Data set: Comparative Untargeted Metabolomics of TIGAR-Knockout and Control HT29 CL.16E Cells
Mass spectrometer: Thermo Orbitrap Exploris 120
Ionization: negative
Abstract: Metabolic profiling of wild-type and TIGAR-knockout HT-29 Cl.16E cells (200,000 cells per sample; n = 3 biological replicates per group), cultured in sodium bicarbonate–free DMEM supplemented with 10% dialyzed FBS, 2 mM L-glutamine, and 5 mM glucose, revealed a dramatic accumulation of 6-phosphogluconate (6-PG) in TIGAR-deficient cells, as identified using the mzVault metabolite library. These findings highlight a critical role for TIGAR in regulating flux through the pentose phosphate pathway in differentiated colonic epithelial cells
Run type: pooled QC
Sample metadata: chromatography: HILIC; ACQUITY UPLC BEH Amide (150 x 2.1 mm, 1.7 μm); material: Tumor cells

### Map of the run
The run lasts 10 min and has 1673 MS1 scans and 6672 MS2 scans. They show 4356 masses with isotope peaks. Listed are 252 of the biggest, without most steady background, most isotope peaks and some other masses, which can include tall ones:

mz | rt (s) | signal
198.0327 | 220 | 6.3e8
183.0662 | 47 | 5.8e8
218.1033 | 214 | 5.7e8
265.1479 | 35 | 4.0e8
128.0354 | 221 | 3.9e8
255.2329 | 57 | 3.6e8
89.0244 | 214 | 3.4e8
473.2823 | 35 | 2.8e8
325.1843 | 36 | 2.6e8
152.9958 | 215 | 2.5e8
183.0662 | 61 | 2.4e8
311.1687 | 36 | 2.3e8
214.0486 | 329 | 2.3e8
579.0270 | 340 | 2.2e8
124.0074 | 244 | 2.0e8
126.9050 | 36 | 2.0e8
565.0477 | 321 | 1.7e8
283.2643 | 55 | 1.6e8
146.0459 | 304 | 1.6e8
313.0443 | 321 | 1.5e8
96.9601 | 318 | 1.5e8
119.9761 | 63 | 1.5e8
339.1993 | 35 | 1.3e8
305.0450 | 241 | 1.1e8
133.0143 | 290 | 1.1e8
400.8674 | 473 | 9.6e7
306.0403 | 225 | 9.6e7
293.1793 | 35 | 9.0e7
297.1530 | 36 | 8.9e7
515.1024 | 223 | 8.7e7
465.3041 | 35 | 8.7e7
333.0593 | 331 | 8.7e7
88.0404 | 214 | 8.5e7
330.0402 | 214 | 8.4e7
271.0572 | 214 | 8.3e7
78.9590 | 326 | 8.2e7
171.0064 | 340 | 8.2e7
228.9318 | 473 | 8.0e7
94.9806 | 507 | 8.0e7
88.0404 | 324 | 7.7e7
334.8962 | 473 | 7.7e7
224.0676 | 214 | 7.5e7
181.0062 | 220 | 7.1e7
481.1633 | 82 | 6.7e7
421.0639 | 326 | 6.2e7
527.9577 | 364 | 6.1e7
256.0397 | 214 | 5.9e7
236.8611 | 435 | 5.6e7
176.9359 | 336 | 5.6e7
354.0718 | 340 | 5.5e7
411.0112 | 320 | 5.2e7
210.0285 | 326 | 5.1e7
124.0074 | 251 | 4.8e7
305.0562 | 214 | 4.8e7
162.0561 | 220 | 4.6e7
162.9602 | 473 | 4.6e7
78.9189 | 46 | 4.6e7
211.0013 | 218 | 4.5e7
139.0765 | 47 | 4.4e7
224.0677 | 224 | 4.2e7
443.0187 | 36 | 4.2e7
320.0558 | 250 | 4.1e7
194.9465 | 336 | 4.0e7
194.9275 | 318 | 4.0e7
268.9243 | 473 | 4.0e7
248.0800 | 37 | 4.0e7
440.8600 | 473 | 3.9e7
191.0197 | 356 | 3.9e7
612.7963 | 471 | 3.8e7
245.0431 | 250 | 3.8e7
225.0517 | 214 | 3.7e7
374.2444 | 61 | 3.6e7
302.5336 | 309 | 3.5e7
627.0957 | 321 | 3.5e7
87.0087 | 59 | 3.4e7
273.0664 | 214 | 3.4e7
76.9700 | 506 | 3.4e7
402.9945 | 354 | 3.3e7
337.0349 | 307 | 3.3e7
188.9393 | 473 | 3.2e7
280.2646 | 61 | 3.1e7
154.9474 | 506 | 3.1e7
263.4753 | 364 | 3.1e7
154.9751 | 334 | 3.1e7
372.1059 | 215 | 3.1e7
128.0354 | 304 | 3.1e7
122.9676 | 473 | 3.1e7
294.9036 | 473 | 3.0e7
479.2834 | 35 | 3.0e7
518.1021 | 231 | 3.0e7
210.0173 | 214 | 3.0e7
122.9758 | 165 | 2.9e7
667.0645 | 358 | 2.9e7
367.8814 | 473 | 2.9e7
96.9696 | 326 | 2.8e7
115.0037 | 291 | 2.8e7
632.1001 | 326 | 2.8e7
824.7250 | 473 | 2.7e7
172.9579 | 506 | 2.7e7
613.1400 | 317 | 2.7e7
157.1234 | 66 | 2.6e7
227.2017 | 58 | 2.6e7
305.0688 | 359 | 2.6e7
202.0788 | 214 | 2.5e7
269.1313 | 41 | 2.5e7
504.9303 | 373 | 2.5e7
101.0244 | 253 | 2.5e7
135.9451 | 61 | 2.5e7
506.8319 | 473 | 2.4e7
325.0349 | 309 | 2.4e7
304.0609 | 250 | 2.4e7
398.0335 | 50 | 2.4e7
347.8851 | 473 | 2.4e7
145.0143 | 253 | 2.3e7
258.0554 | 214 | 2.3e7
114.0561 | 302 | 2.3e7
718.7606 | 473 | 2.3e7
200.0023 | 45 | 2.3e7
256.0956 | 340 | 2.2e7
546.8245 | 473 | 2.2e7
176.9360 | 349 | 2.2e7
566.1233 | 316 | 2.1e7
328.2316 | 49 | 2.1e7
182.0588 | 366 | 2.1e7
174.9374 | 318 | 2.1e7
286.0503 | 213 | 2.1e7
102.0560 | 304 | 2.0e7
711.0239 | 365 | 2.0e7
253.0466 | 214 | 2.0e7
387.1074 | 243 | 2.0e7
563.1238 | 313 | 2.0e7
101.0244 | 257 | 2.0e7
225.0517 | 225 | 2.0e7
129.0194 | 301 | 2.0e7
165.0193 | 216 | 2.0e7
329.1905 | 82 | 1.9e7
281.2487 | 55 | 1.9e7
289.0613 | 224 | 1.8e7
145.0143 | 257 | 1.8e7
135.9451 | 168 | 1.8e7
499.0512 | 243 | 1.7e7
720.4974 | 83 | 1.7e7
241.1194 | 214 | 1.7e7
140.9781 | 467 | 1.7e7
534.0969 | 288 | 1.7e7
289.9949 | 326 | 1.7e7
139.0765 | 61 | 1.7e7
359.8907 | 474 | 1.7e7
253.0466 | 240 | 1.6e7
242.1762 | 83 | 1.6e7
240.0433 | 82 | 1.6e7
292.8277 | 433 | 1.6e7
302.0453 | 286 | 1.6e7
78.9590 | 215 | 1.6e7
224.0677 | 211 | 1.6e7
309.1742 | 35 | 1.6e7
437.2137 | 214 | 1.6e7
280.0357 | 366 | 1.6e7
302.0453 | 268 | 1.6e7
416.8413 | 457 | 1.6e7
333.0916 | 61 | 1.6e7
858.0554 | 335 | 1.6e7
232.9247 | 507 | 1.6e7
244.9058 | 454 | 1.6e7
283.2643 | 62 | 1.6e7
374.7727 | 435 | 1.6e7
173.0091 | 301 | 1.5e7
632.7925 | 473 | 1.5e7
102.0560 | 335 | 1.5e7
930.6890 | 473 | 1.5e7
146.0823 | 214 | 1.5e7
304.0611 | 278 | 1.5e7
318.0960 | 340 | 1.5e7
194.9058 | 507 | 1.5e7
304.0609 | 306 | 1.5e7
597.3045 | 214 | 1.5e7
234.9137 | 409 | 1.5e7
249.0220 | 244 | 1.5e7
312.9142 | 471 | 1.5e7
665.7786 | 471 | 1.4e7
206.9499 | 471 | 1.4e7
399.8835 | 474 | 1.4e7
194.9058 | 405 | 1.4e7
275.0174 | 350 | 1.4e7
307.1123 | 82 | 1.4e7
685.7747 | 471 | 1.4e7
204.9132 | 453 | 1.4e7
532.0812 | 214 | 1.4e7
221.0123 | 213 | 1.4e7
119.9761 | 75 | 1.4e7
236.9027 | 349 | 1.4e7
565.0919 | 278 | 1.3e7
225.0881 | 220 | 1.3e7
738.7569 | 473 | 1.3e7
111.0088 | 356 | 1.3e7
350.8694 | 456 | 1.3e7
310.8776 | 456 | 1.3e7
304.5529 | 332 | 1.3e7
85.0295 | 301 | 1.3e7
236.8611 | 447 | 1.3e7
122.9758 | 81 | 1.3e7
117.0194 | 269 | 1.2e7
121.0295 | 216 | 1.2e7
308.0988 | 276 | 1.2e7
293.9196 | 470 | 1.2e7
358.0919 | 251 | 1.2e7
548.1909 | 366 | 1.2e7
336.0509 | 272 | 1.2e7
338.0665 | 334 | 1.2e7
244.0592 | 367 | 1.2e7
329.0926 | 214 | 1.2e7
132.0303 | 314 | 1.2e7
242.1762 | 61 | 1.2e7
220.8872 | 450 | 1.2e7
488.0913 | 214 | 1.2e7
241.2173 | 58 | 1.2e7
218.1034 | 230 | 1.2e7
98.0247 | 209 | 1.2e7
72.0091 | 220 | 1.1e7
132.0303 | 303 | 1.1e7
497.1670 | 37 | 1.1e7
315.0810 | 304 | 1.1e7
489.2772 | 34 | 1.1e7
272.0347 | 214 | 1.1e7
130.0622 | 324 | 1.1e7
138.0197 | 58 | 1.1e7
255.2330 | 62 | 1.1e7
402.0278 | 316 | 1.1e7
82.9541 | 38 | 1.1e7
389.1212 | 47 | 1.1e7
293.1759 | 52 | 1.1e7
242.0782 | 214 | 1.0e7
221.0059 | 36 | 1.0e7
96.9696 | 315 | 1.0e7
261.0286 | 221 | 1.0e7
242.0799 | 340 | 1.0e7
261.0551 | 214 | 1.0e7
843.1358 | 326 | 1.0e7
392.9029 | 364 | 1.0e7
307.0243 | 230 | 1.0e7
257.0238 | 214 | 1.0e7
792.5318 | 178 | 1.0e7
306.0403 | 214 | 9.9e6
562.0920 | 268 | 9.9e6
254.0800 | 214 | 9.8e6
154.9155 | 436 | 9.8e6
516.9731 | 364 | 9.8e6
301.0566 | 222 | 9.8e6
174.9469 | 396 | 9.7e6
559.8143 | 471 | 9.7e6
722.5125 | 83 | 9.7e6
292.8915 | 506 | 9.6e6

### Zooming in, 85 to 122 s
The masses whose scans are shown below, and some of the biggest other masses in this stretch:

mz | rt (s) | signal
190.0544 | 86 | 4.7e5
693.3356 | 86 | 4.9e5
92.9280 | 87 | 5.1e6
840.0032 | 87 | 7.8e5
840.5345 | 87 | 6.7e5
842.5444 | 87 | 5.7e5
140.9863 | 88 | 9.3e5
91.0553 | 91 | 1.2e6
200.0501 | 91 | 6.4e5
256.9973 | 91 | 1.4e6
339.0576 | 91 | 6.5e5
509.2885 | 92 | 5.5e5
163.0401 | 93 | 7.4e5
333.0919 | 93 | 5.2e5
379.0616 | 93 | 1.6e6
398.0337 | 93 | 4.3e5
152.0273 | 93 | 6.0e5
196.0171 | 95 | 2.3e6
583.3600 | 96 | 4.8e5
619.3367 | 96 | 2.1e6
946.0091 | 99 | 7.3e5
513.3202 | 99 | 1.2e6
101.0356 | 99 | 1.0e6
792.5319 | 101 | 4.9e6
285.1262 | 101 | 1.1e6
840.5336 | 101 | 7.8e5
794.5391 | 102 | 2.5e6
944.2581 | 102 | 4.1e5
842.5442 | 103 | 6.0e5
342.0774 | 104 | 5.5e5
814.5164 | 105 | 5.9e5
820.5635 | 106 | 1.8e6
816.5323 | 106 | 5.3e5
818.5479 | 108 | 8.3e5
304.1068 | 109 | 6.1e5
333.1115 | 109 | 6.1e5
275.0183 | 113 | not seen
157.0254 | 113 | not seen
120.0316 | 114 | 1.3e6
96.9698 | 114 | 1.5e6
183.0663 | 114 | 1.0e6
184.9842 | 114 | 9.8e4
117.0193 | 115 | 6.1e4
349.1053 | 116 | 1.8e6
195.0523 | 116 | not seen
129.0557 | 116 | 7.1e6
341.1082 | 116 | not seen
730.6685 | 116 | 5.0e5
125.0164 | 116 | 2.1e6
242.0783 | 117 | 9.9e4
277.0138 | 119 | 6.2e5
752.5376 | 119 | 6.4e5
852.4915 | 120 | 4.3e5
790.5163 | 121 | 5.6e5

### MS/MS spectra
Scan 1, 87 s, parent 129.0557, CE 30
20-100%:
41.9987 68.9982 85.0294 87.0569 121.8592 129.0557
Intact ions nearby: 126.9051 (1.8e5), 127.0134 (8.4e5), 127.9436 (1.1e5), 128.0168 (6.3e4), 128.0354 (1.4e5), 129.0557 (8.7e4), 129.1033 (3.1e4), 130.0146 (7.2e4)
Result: Composition C6H9O3-; not identified further.

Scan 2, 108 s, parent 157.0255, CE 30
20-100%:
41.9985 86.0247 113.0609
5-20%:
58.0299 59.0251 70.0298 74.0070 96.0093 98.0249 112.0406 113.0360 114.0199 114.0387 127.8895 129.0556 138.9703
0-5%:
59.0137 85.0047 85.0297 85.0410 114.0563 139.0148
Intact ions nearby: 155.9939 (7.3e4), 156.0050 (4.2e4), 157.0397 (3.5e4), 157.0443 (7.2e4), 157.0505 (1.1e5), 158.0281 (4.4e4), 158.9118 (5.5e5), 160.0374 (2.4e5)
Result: Composition C5H5N2O4-; not identified further.

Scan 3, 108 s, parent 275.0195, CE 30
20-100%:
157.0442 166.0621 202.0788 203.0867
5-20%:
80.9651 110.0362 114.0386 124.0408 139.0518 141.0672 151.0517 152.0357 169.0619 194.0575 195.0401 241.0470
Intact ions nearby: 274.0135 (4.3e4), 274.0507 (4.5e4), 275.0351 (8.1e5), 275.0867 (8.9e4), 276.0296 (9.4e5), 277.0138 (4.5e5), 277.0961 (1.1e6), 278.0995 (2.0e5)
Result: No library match. No confident formula. Low-mass fragments fit 124.0408 C6H6NO2-, 110.0362 C4H4N3O-.

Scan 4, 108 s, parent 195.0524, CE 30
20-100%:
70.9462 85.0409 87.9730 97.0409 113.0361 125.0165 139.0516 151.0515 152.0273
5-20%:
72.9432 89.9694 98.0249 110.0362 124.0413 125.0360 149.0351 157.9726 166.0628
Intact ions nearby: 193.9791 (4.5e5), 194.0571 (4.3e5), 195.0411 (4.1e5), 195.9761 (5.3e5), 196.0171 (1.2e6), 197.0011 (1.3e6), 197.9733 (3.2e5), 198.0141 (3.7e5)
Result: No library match. No confident formula. Low-mass fragments fit 139.0516 C6H7N2O2-, 125.0360 C5H5N2O2-, 113.0361 C4H5N2O2-, 110.0362 C4H4N3O-, 98.0249 C4H4NO2-, 97.0409 C4H5N2O-, 85.0409 C3H5N2O-.

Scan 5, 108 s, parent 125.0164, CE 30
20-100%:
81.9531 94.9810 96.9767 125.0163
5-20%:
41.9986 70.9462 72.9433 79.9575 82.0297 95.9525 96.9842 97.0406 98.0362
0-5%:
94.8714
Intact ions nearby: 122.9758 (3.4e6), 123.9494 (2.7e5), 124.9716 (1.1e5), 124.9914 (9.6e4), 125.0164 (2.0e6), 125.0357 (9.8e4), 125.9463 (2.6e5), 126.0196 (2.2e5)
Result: Reads as inorganic or metal-containing ion.

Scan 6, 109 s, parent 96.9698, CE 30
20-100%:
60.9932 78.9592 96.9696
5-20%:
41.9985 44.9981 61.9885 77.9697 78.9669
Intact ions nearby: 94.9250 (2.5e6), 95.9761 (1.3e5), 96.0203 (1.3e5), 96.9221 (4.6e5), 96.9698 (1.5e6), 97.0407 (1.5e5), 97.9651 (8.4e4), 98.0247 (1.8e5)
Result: Best ion formula, uncertain: CH2ClO3-. Likely class: Carboxylic acids and derivatives.
Peaks: 96.9696 CH2ClO3- (precursor) | 78.9592 CClO2- loss of H2O | 60.9932 CHO3- loss of HCl | 44.9981 CHO2- loss of HClO

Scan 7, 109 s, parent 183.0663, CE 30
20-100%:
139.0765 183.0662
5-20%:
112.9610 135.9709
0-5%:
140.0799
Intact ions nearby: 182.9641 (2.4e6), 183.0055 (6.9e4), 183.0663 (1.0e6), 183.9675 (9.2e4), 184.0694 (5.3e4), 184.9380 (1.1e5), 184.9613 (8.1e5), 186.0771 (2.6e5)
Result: C9H11O4-; most likely C9H12O4 as [M-H]-. No structure assigned.
Peaks: 183.0662 C9H11O4- (precursor) | 139.0765 C8H11O2- loss of CO2

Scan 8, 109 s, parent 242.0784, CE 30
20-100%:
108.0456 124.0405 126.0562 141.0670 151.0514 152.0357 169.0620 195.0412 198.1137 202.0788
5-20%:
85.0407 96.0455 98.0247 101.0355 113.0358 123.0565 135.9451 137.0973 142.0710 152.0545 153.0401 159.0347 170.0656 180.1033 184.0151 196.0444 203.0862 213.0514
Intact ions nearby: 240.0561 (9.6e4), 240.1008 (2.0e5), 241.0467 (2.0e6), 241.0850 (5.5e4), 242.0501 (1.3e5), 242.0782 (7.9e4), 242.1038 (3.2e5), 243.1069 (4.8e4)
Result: Best ion formula, uncertain: C9H12N3O5-. The spectrum may be mixed.
Peaks: 213.0514 C8H9N2O5- loss of CH3N | 195.0412 C8H7N2O4- loss of CH5NO | 169.0620 C7H9N2O3- loss of C2H3NO2 | 152.0357 C7H6NO3- loss of C2H6N2O2 | 151.0514 C7H7N2O2- loss of C2H5NO3 | 141.0670 C6H9N2O2- | 126.0562 C6H8NO2- | 124.0405 C6H6NO2- | 123.0565 C6H7N2O- | 113.0358 C4H5N2O2- | 108.0456 C6H6NO- | 101.0355 C3H5N2O2- | 98.0247 C4H4NO2- | 96.0455 C5H6NO- | 85.0407 C3H5N2O-

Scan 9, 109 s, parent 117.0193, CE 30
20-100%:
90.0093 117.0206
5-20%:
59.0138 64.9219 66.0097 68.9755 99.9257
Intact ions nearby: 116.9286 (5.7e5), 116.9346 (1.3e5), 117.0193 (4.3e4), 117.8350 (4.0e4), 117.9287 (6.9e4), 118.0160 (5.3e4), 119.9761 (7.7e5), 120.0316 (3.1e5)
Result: Composition C4H5O4-; not identified further. The spectrum may be mixed.

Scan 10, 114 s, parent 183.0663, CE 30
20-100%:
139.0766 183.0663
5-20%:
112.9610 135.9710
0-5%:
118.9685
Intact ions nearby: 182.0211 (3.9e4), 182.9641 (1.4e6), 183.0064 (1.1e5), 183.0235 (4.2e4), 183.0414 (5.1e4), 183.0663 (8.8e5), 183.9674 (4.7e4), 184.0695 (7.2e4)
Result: C9H11O4-; most likely C9H12O4 as [M-H]-. No structure assigned.
Peaks: 183.0663 C9H11O4- (precursor) | 139.0766 C8H11O2- loss of CO2

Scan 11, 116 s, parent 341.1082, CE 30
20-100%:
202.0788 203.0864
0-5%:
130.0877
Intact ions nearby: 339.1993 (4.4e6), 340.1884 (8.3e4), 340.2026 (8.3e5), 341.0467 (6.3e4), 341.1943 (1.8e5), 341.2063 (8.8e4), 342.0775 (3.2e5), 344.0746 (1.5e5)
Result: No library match. Candidate ion formulas, none certain: C17H17N4O2S- 0.17.

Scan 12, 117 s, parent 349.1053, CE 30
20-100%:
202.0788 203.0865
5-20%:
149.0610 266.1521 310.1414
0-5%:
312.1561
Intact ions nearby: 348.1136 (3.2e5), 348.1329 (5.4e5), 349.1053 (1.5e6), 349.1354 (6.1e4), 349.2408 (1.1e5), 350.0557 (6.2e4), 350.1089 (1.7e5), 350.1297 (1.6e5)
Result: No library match. Candidate ion formulas, none certain: C17H21N2O2S2- 0.15.

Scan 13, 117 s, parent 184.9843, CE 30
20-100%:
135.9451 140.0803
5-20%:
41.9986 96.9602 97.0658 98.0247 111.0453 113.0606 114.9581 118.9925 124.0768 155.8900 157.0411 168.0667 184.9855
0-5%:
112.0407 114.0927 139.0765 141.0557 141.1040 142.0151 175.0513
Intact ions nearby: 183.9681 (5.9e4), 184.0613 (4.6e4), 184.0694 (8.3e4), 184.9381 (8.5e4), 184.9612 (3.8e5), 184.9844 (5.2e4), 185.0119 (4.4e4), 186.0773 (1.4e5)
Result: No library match. No confident formula. The spectrum may be mixed.

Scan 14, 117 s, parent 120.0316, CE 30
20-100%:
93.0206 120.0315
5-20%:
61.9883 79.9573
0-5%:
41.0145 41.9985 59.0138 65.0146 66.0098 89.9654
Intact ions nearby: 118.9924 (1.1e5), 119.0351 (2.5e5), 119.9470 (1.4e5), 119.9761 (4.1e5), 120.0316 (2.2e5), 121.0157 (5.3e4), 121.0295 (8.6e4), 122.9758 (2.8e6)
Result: Best ion formula, uncertain: C4H2N5-. The spectrum may be mixed.

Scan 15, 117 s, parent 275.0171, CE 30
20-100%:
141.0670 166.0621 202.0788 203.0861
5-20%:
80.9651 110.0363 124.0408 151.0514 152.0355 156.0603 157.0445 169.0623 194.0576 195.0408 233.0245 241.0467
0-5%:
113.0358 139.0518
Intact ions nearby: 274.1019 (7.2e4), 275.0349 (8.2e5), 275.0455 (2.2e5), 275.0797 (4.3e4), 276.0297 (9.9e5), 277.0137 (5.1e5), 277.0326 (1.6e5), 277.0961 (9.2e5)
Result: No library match. No confident formula. Low-mass fragments fit 110.0363 C4H4N3O-.

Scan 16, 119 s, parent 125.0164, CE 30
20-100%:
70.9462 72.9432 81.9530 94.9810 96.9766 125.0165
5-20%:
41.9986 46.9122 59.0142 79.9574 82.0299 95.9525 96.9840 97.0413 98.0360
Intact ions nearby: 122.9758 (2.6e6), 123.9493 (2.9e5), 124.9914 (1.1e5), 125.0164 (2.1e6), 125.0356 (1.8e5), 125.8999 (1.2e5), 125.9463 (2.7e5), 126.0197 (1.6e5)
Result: Reads as inorganic or metal-containing ion.

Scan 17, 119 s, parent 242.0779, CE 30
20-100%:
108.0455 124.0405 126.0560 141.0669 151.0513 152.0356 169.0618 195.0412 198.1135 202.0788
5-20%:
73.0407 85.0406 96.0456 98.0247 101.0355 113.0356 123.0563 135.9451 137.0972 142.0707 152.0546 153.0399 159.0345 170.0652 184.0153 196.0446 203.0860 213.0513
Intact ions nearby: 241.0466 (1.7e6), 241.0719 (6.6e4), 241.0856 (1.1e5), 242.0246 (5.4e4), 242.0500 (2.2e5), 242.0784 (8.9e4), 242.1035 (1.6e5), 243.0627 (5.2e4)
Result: Best ion formula, uncertain: C9H12N3O5-. The spectrum may be mixed.
Peaks: 213.0513 C8H9N2O5- loss of CH3N | 195.0412 C8H7N2O4- loss of CH5NO | 169.0618 C7H9N2O3- loss of C2H3NO2 | 152.0356 C7H6NO3- loss of C2H6N2O2 | 151.0513 C7H7N2O2- loss of C2H5NO3 | 141.0669 C6H9N2O2- | 126.0560 C6H8NO2- | 124.0405 C6H6NO2- | 123.0563 C6H7N2O- | 113.0356 C4H5N2O2- | 108.0455 C6H6NO- | 101.0355 C3H5N2O2- | 98.0247 C4H4NO2- | 96.0456 C5H6NO- | 85.0406 C3H5N2O- | 73.0407 C2H5N2O-

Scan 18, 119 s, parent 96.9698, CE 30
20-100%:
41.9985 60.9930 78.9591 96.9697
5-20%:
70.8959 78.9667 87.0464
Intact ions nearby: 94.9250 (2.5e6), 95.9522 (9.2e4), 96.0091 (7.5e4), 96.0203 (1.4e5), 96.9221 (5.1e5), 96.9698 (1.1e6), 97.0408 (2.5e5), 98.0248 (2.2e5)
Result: CH2ClO3-; most likely CH3ClO3 as [M-H]-. No structure assigned. Likely class: Carboxylic acids and derivatives.
Chance of each structure for CH3ClO3 [M-H]-: chloromethanetriol, OC(O)(O)Cl, p=28% | dihydroxymethyl hypochlorite, OC(O)OCl, p=7% | OOC(O)Cl (in silico), p=6% | not listed, p=59%
Peaks: 96.9697 CH2ClO3- (precursor) | 78.9591 CClO2- loss of H2O | 60.9930 CHO3- loss of HCl

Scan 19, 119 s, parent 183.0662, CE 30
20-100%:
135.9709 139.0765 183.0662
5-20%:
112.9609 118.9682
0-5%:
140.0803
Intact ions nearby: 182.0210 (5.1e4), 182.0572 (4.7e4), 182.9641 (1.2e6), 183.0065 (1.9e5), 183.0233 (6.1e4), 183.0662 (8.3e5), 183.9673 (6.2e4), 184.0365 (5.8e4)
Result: C9H11O4-; most likely C9H12O4 as [M-H]-. No structure assigned.
Peaks: 183.0662 C9H11O4- (precursor) | 139.0765 C8H11O2- loss of CO2

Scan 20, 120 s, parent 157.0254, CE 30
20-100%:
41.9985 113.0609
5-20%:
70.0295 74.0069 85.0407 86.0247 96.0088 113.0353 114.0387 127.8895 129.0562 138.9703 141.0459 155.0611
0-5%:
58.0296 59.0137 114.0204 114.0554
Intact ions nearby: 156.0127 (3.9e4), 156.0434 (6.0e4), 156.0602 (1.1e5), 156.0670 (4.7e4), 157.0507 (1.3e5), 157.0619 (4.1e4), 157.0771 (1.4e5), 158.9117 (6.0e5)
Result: Composition C5H5N2O4-; not identified further.

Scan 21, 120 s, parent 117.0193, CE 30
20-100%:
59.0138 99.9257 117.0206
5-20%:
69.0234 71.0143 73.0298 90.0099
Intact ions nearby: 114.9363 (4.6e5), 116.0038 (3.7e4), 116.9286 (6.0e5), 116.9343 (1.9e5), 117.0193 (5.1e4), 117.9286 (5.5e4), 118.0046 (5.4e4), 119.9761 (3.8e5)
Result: Composition C4H5O4-; not identified further.
Peaks: 117.0206 C4H5O4- (precursor) | 73.0298 C3H5O2- loss of CO2 | 71.0143 C3H3O2- loss of CH2O2 | 59.0138 C2H3O2- loss of C2H2O2

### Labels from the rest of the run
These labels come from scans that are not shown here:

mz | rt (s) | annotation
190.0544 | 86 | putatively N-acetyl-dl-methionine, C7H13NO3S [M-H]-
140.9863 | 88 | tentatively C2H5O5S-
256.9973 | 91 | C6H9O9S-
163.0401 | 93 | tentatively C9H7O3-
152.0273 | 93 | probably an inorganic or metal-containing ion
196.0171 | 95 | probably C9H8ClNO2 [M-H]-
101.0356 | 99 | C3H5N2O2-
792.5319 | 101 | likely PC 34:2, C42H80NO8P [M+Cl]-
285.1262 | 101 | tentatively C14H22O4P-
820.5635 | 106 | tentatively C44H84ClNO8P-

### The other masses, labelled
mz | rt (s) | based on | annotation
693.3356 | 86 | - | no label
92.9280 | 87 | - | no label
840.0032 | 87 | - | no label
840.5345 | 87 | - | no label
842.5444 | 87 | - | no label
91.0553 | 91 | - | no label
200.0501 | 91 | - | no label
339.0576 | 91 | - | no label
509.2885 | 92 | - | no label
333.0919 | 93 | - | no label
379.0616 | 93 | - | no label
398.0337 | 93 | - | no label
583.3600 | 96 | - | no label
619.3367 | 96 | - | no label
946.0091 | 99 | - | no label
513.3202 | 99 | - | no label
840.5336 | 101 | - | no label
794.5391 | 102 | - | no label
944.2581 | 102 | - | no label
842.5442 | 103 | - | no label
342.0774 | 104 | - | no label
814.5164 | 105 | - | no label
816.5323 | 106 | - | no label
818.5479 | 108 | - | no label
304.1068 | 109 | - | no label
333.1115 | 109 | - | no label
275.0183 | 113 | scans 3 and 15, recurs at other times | no label (perhaps background, or a peak's tail)
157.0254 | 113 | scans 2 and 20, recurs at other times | probably C5H5N2O4- (not in the survey scan, so doubtful) (perhaps background, or a peak's tail)
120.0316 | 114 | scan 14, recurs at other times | tentatively C4H2N5- (the spectrum may be mixed) (perhaps background, or a peak's tail)
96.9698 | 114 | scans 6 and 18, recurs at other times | probably CH3ClO3 [M-H]- (perhaps background, or a peak's tail)
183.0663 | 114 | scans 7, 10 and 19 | probably C9H12O4 [M-H]-
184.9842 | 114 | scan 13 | no label
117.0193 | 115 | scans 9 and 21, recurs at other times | probably C4H5O4- (the spectrum may be mixed) (perhaps background, or a peak's tail)
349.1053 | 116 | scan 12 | no label
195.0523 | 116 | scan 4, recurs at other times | no label (perhaps background, or a peak's tail)
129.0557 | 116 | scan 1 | probably C6H9O3-
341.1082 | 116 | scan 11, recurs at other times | no label (perhaps background, or a peak's tail)
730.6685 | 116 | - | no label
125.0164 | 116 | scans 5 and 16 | probably an inorganic or metal-containing ion
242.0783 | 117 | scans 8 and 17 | tentatively C9H12N3O5- (the spectrum may be mixed)
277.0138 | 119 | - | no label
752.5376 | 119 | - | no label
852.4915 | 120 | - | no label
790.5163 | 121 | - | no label